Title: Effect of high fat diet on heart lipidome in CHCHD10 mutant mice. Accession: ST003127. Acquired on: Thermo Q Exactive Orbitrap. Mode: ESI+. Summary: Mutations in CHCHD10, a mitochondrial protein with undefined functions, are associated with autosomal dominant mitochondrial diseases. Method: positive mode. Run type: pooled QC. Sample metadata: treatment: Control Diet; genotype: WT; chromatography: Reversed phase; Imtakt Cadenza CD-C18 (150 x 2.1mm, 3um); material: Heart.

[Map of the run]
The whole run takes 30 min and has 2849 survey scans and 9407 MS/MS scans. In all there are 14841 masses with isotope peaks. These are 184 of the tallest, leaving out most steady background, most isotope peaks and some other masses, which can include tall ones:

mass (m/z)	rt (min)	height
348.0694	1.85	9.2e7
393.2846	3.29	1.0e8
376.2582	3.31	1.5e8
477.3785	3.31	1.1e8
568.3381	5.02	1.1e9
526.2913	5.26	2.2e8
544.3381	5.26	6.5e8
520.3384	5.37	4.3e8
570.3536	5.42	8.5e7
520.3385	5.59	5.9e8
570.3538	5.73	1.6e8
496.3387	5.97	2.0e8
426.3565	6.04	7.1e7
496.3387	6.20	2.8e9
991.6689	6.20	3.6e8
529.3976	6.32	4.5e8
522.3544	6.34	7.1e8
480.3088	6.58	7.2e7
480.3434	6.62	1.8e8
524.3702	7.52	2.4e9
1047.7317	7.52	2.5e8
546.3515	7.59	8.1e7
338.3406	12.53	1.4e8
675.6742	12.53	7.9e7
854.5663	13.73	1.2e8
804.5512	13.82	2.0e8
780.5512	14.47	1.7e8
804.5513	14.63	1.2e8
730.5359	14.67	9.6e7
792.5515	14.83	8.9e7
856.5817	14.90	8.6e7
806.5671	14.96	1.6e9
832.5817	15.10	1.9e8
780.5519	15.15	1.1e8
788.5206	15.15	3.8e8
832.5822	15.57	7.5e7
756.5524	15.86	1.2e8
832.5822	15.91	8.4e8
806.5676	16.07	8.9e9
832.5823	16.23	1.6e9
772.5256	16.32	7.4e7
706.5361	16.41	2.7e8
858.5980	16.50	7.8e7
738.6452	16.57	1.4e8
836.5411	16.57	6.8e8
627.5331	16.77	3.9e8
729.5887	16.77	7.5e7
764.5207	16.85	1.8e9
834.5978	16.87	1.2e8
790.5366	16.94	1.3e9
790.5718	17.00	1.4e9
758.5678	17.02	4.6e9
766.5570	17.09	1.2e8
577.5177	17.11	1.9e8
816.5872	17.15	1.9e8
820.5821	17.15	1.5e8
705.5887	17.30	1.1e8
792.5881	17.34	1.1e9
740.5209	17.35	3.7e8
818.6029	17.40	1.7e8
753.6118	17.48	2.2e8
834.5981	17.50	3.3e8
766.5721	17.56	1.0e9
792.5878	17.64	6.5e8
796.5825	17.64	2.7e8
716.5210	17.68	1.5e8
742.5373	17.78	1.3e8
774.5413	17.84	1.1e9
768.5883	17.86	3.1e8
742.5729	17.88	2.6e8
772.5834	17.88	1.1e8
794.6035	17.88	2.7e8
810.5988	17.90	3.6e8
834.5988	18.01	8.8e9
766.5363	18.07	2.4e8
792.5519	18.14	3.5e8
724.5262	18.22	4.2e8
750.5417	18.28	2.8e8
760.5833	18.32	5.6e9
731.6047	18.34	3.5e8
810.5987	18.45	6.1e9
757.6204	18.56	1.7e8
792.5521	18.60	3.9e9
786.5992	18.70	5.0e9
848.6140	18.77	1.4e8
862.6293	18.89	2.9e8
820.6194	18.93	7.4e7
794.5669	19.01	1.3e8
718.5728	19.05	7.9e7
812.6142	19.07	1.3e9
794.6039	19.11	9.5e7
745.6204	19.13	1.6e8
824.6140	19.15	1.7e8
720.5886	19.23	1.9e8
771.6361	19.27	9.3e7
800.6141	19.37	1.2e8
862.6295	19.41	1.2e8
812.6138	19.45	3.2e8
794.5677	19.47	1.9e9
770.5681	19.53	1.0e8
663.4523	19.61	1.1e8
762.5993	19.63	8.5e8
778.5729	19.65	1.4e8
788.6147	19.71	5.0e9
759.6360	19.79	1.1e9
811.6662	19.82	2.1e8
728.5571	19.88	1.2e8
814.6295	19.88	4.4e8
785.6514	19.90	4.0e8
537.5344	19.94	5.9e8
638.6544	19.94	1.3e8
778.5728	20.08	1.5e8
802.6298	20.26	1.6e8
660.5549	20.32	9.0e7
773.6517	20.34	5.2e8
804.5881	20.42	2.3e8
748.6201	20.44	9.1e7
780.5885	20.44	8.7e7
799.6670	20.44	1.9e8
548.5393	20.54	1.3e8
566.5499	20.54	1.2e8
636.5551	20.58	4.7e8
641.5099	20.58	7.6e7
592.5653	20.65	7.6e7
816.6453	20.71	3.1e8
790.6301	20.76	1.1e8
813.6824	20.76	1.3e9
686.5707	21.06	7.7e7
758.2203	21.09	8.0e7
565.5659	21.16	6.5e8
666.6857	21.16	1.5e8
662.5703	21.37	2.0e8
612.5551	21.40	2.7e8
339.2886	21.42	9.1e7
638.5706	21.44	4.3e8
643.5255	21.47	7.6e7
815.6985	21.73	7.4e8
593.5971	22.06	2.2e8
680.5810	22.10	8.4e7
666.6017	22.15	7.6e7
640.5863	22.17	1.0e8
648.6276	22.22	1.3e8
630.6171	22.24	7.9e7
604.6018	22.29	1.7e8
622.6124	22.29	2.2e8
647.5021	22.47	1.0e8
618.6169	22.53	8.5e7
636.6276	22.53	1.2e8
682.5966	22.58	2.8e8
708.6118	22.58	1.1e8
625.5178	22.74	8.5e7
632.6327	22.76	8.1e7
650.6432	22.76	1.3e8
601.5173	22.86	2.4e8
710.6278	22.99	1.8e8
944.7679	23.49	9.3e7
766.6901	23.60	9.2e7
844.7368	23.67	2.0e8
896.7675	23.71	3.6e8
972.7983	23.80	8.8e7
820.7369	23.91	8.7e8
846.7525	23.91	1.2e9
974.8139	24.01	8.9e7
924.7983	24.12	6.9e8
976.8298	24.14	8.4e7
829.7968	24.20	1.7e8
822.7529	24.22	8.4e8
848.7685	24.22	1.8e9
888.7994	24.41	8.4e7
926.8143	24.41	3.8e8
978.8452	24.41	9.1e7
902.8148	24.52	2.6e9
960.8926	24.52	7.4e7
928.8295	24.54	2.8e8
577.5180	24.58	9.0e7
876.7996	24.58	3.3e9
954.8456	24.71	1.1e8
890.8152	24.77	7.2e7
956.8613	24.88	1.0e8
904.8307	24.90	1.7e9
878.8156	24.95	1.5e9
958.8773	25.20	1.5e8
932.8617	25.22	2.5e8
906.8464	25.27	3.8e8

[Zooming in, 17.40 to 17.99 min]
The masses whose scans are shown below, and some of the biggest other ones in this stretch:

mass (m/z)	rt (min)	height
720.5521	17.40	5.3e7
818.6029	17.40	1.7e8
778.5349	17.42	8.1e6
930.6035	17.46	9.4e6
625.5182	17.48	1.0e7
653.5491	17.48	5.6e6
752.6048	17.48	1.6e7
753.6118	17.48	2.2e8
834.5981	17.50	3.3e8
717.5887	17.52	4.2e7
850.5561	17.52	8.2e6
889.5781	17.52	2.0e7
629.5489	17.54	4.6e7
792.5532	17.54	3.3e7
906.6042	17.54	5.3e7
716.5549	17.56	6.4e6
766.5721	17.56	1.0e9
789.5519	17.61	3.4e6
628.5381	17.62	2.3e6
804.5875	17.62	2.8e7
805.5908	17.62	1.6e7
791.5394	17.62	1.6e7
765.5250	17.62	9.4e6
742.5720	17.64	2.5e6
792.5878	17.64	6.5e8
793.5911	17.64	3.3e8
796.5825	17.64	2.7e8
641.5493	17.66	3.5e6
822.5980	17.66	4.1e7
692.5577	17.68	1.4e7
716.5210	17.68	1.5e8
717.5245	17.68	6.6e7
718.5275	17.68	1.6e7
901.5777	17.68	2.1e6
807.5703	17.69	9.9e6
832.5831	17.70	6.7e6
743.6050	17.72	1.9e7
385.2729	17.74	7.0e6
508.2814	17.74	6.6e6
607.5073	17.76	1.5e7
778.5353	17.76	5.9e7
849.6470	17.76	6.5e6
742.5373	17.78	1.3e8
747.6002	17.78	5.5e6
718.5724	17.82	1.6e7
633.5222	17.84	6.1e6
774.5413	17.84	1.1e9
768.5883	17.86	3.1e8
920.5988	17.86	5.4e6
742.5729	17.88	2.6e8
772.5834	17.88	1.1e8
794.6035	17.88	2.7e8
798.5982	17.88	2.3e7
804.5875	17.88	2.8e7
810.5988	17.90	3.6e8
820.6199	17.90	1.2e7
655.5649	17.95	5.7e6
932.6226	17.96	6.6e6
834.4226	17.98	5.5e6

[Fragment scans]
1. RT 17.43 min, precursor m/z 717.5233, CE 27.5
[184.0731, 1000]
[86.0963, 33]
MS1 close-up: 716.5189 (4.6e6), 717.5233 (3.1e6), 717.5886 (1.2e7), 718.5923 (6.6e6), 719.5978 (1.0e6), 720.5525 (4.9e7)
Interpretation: The ion is C39H75NO8P+. (p = 0.95) Likely class: Glycerophospholipids. What was isolated is the M+1 isotope of that ion. The spectrum may be mixed.

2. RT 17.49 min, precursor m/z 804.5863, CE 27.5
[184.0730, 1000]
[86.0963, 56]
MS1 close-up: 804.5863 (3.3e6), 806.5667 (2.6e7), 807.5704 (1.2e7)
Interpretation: Likely formula C47H82NO7P ([M+H]+, ion C47H83NO7P+). (p = 0.88) Likely class: Glycerophospholipids. This scan alone may not settle the call.

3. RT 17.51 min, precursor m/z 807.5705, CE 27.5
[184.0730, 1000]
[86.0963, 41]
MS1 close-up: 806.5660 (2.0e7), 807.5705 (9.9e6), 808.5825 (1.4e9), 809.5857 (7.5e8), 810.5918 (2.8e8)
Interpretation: Probably PC 38:6, C46H80NO8P, as [M+H]+. What was isolated is the M+1 isotope of that ion. (p = 0.88)

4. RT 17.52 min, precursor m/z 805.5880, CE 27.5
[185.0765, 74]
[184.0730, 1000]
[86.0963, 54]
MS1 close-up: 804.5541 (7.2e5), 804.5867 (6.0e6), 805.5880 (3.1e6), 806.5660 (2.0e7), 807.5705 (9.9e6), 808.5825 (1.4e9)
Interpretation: Best ion formula, uncertain: C47H83NO7P+.

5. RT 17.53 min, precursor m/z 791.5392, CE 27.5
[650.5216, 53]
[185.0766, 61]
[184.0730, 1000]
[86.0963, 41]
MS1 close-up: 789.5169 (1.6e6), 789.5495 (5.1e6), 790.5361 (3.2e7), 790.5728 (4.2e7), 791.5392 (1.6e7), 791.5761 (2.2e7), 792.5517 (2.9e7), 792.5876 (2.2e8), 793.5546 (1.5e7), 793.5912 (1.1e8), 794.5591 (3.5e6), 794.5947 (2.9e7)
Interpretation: The ion is C45H77NO8P+. (p = 0.97) Likely class: Glycerophospholipids. What was isolated is the M+1 isotope of that ion. The spectrum may be mixed.

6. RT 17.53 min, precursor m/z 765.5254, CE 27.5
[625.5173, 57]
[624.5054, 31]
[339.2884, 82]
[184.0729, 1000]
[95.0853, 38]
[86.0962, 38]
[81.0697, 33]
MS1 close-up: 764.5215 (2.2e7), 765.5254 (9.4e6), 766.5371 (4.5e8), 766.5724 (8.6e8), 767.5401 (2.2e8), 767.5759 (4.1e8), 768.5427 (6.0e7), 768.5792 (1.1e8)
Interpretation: Probably PE 38:6, C43H74NO8P, as [M+H]+. What was isolated is the M+1 isotope of that ion. (p = 0.90)

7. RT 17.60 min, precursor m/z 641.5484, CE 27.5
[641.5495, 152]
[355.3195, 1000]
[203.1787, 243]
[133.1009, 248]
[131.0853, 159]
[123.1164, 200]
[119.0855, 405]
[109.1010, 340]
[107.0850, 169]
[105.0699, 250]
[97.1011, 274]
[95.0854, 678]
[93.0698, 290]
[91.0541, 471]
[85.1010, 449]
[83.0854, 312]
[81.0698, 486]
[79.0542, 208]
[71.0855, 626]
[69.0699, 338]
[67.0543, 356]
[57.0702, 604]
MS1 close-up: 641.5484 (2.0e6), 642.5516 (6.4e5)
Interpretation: Best ion formula, uncertain: C42H73O4+.

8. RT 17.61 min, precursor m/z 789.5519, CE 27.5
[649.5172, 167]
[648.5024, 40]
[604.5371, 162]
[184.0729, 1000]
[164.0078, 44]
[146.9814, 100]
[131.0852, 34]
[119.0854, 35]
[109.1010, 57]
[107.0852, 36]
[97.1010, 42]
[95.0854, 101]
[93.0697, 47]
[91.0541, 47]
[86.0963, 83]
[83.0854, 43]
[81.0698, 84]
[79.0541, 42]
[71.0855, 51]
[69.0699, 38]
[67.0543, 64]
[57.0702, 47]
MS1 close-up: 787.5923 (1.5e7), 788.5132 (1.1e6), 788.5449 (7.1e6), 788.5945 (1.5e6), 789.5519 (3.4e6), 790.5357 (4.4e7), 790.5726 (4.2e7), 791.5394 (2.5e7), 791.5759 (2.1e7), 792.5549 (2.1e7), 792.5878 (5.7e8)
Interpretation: Fragments with one fitting formula: 109.1010 C8H13+, 95.0854 C7H11+, 86.0963 C5H12N+, 81.0698 C6H9+, 67.0543 C5H7+. Formula: undetermined. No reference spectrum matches.

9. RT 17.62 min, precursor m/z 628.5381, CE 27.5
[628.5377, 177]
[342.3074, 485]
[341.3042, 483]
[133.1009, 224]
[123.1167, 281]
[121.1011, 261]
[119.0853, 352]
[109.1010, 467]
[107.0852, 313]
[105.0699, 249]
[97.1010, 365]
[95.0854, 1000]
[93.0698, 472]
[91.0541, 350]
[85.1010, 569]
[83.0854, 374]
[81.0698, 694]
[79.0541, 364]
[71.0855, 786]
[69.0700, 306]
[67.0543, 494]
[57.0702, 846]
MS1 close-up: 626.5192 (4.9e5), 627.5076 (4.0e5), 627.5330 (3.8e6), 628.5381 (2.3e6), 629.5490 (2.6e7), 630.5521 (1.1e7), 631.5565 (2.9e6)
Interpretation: Fragments with one fitting formula: 95.0854 C7H11+, 85.1010 C6H13+, 81.0698 C6H9+, 71.0855 C5H11+, 57.0702 C4H9+. Formula: undetermined. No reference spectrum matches.

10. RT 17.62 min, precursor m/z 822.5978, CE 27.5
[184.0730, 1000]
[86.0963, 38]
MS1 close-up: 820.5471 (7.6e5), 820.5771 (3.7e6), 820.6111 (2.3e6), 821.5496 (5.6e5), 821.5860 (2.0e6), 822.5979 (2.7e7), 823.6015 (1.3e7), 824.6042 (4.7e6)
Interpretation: Likely formula C47H84NO8P ([M+H]+, ion C47H85NO8P+). (p = 0.90) Likely class: Glycerophospholipids.

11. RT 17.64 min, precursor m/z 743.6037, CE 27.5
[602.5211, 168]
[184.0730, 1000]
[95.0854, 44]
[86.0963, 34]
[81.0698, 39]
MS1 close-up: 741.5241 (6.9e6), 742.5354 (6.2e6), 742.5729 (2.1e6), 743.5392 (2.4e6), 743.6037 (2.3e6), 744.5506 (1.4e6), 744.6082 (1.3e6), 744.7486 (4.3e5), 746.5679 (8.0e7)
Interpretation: Probably SM 37:2;O2, C42H83N2O6P, as [M+H]+. (p = 0.84) The spectrum may be mixed.

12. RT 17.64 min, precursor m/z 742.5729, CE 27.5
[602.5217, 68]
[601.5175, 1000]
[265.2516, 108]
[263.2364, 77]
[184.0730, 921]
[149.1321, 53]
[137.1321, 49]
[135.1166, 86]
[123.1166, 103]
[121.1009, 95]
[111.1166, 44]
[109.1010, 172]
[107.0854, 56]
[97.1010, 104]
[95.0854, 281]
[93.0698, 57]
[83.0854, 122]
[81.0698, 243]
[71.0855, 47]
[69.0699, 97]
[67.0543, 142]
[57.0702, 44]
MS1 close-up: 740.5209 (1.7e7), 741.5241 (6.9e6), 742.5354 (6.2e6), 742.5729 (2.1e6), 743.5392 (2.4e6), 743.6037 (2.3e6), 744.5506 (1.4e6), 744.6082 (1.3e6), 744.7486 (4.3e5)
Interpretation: Likely formula C42H80NO7P ([M+H]+, ion C42H81NO7P+). (p = 0.79) Likely class: Glycerophospholipids. The spectrum may be mixed.

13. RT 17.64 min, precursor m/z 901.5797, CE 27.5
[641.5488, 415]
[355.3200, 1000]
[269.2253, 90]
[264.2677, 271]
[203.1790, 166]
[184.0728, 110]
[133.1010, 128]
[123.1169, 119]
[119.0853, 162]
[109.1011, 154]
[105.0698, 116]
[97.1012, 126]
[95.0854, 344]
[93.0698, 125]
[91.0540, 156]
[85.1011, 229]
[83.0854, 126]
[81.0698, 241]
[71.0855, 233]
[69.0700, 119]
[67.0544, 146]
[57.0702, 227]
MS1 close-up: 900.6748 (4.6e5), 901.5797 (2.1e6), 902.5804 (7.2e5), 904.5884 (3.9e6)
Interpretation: Fragments with one fitting formula: 95.0854 C7H11+, 85.1011 C6H13+, 81.0698 C6H9+, 71.0855 C5H11+, 57.0702 C4H9+. Formula: undetermined. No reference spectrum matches.

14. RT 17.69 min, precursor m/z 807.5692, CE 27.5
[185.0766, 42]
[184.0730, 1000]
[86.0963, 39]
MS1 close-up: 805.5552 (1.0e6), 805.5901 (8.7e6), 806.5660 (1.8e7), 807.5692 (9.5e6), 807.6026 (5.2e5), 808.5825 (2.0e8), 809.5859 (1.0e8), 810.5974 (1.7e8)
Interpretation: Probably PC 38:6, C46H80NO8P, as [M+H]+. What was isolated is the M+1 isotope of that ion. (p = 0.88)

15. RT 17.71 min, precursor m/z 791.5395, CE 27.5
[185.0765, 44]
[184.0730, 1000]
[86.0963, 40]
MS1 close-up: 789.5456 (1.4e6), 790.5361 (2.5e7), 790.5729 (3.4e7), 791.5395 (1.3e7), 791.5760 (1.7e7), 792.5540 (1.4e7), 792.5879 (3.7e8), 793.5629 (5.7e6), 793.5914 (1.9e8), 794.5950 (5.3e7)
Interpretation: Best ion formula, uncertain: C45H77NO8P+. The spectrum may be mixed.

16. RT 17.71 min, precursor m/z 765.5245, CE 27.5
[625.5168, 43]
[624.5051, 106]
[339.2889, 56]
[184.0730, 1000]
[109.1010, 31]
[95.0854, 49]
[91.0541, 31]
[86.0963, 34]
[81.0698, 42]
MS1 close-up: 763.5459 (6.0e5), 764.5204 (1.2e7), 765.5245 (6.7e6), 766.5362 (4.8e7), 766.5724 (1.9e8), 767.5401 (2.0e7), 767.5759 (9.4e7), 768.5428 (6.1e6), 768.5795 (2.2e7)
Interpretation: Losses from the precursor: C2H8NO4P to 624.5051. The ion is C43H75NO8P+. (p = 0.98) Likely class: Glycerophospholipids. What was isolated is the M+1 isotope of that ion.

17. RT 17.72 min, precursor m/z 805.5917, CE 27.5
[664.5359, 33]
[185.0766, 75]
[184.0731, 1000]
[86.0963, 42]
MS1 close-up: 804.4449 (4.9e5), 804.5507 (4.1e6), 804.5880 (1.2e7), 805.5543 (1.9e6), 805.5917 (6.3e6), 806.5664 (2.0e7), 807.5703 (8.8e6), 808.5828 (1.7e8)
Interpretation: Best ion formula, uncertain: C47H83NO7P+.

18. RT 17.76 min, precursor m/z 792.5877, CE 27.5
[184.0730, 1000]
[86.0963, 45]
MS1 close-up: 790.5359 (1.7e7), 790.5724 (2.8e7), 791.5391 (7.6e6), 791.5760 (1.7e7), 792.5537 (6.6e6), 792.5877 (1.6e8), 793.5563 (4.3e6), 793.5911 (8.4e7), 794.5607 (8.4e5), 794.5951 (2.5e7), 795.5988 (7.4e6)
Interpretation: Probably PC O-38:6, C46H82NO7P, as [M+H]+. (p = 0.87)

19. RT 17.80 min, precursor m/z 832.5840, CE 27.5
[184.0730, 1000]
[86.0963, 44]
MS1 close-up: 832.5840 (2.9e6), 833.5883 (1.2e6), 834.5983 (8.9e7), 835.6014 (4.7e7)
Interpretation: Best ion formula, uncertain: C46H84NNaO8P+. (p = 0.89) Likely class: Glycerophospholipids. Another ion of the same compound would help confirm this.

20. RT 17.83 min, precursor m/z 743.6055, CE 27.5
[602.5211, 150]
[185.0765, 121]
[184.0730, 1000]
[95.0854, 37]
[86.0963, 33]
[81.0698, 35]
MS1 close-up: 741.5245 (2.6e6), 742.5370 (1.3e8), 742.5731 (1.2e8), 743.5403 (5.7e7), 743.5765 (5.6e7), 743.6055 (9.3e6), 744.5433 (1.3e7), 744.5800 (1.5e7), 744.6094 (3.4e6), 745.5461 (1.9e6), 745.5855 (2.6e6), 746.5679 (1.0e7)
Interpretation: Probably SM 37:2;O2, C42H83N2O6P, as [M+H]+. (p = 0.84) The spectrum may be mixed.

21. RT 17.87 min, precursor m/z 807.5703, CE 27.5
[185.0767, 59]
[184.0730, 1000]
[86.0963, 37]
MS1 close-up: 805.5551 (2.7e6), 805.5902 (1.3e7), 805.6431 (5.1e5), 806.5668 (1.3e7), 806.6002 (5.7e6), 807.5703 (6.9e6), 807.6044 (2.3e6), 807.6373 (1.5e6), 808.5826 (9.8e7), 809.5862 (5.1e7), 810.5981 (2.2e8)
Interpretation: Probably PC 38:6, C46H80NO8P, as [M+H]+. What was isolated is the M+1 isotope of that ion. (p = 0.86)

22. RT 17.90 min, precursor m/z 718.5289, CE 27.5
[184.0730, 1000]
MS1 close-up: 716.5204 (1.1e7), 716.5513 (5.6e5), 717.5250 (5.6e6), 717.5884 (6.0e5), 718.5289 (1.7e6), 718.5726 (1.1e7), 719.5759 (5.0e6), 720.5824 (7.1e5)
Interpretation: Probably PE 34:2, C39H74NO8P, as [M+H]+. What was isolated is the M+2 isotope of that ion. (p = 0.71) The spectrum may be mixed.

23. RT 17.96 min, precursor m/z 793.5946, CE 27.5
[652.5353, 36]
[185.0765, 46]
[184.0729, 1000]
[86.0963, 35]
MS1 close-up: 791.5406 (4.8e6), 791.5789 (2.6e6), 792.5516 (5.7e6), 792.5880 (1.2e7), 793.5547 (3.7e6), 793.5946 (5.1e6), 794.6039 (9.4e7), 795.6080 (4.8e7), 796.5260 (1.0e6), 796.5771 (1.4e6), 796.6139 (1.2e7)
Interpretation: Probably PC O-38:6, C46H82NO7P, as [M+H]+. What was isolated is the M+1 isotope of that ion. (p = 0.83)

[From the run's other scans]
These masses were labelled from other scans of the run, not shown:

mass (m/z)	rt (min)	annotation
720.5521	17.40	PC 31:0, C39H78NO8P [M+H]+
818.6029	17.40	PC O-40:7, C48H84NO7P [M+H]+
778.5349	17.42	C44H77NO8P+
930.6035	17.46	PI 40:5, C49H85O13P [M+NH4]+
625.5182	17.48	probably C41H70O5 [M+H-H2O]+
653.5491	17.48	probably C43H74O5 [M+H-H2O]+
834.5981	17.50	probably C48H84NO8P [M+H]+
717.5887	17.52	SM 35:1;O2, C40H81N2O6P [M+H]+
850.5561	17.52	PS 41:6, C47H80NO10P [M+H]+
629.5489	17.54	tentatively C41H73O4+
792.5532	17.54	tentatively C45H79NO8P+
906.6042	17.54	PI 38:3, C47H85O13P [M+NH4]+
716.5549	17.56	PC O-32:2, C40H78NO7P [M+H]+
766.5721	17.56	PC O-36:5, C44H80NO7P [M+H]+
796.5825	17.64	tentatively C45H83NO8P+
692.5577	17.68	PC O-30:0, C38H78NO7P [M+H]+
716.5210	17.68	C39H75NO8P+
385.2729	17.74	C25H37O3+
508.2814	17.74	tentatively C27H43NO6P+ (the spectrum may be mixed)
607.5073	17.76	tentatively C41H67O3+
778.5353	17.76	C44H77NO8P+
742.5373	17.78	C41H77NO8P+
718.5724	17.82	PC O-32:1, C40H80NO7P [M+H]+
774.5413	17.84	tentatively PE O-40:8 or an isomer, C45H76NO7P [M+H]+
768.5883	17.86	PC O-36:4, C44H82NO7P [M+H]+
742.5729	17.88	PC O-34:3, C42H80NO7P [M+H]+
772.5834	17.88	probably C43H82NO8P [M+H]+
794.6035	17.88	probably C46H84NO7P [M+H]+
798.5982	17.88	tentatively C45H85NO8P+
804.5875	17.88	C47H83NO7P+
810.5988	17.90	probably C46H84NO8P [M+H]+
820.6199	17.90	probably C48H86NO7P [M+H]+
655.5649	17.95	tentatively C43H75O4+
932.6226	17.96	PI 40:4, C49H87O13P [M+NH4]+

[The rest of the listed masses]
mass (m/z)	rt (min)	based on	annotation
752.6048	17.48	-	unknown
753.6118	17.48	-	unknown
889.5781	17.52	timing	probably [M+H]+ of the molecule that gives 906.6042 (PI 38:3)
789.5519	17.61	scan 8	unknown
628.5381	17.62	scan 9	unknown
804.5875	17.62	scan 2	probably C47H82NO7P [M+H]+
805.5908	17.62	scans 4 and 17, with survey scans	probably an isotope peak of 804.5875
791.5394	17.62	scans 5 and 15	perhaps an isotope peak of C45H77NO8P+
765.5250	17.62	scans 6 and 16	perhaps an isotope peak of C43H75NO8P+
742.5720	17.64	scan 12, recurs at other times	probably C42H80NO7P [M+H]+ (the spectrum may be mixed) (perhaps background, or a peak's tail)
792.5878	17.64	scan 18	likely PC O-38:6, C46H82NO7P [M+H]+
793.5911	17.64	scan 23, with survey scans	probably an isotope peak of 792.5878
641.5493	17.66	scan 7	tentatively C42H73O4+
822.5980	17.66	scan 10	probably C47H84NO8P [M+H]+
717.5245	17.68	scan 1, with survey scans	probably an isotope peak of 716.5210
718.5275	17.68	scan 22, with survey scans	probably an isotope peak of 716.5210
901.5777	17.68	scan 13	unknown
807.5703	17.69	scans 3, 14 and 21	perhaps an isotope peak of C46H81NO8P+
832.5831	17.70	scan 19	tentatively C46H84NNaO8P+
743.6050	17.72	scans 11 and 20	likely SM 37:2;O2, C42H83N2O6P [M+H]+ (the spectrum may be mixed)
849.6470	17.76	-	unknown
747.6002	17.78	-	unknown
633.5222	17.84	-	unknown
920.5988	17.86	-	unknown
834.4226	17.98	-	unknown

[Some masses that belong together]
- At 17.54 min, 2 masses probably come from one molecule, PI 38:3 (C47H85O13P): 906.6042 [M+NH4]+ and 889.5781 [M+H]+.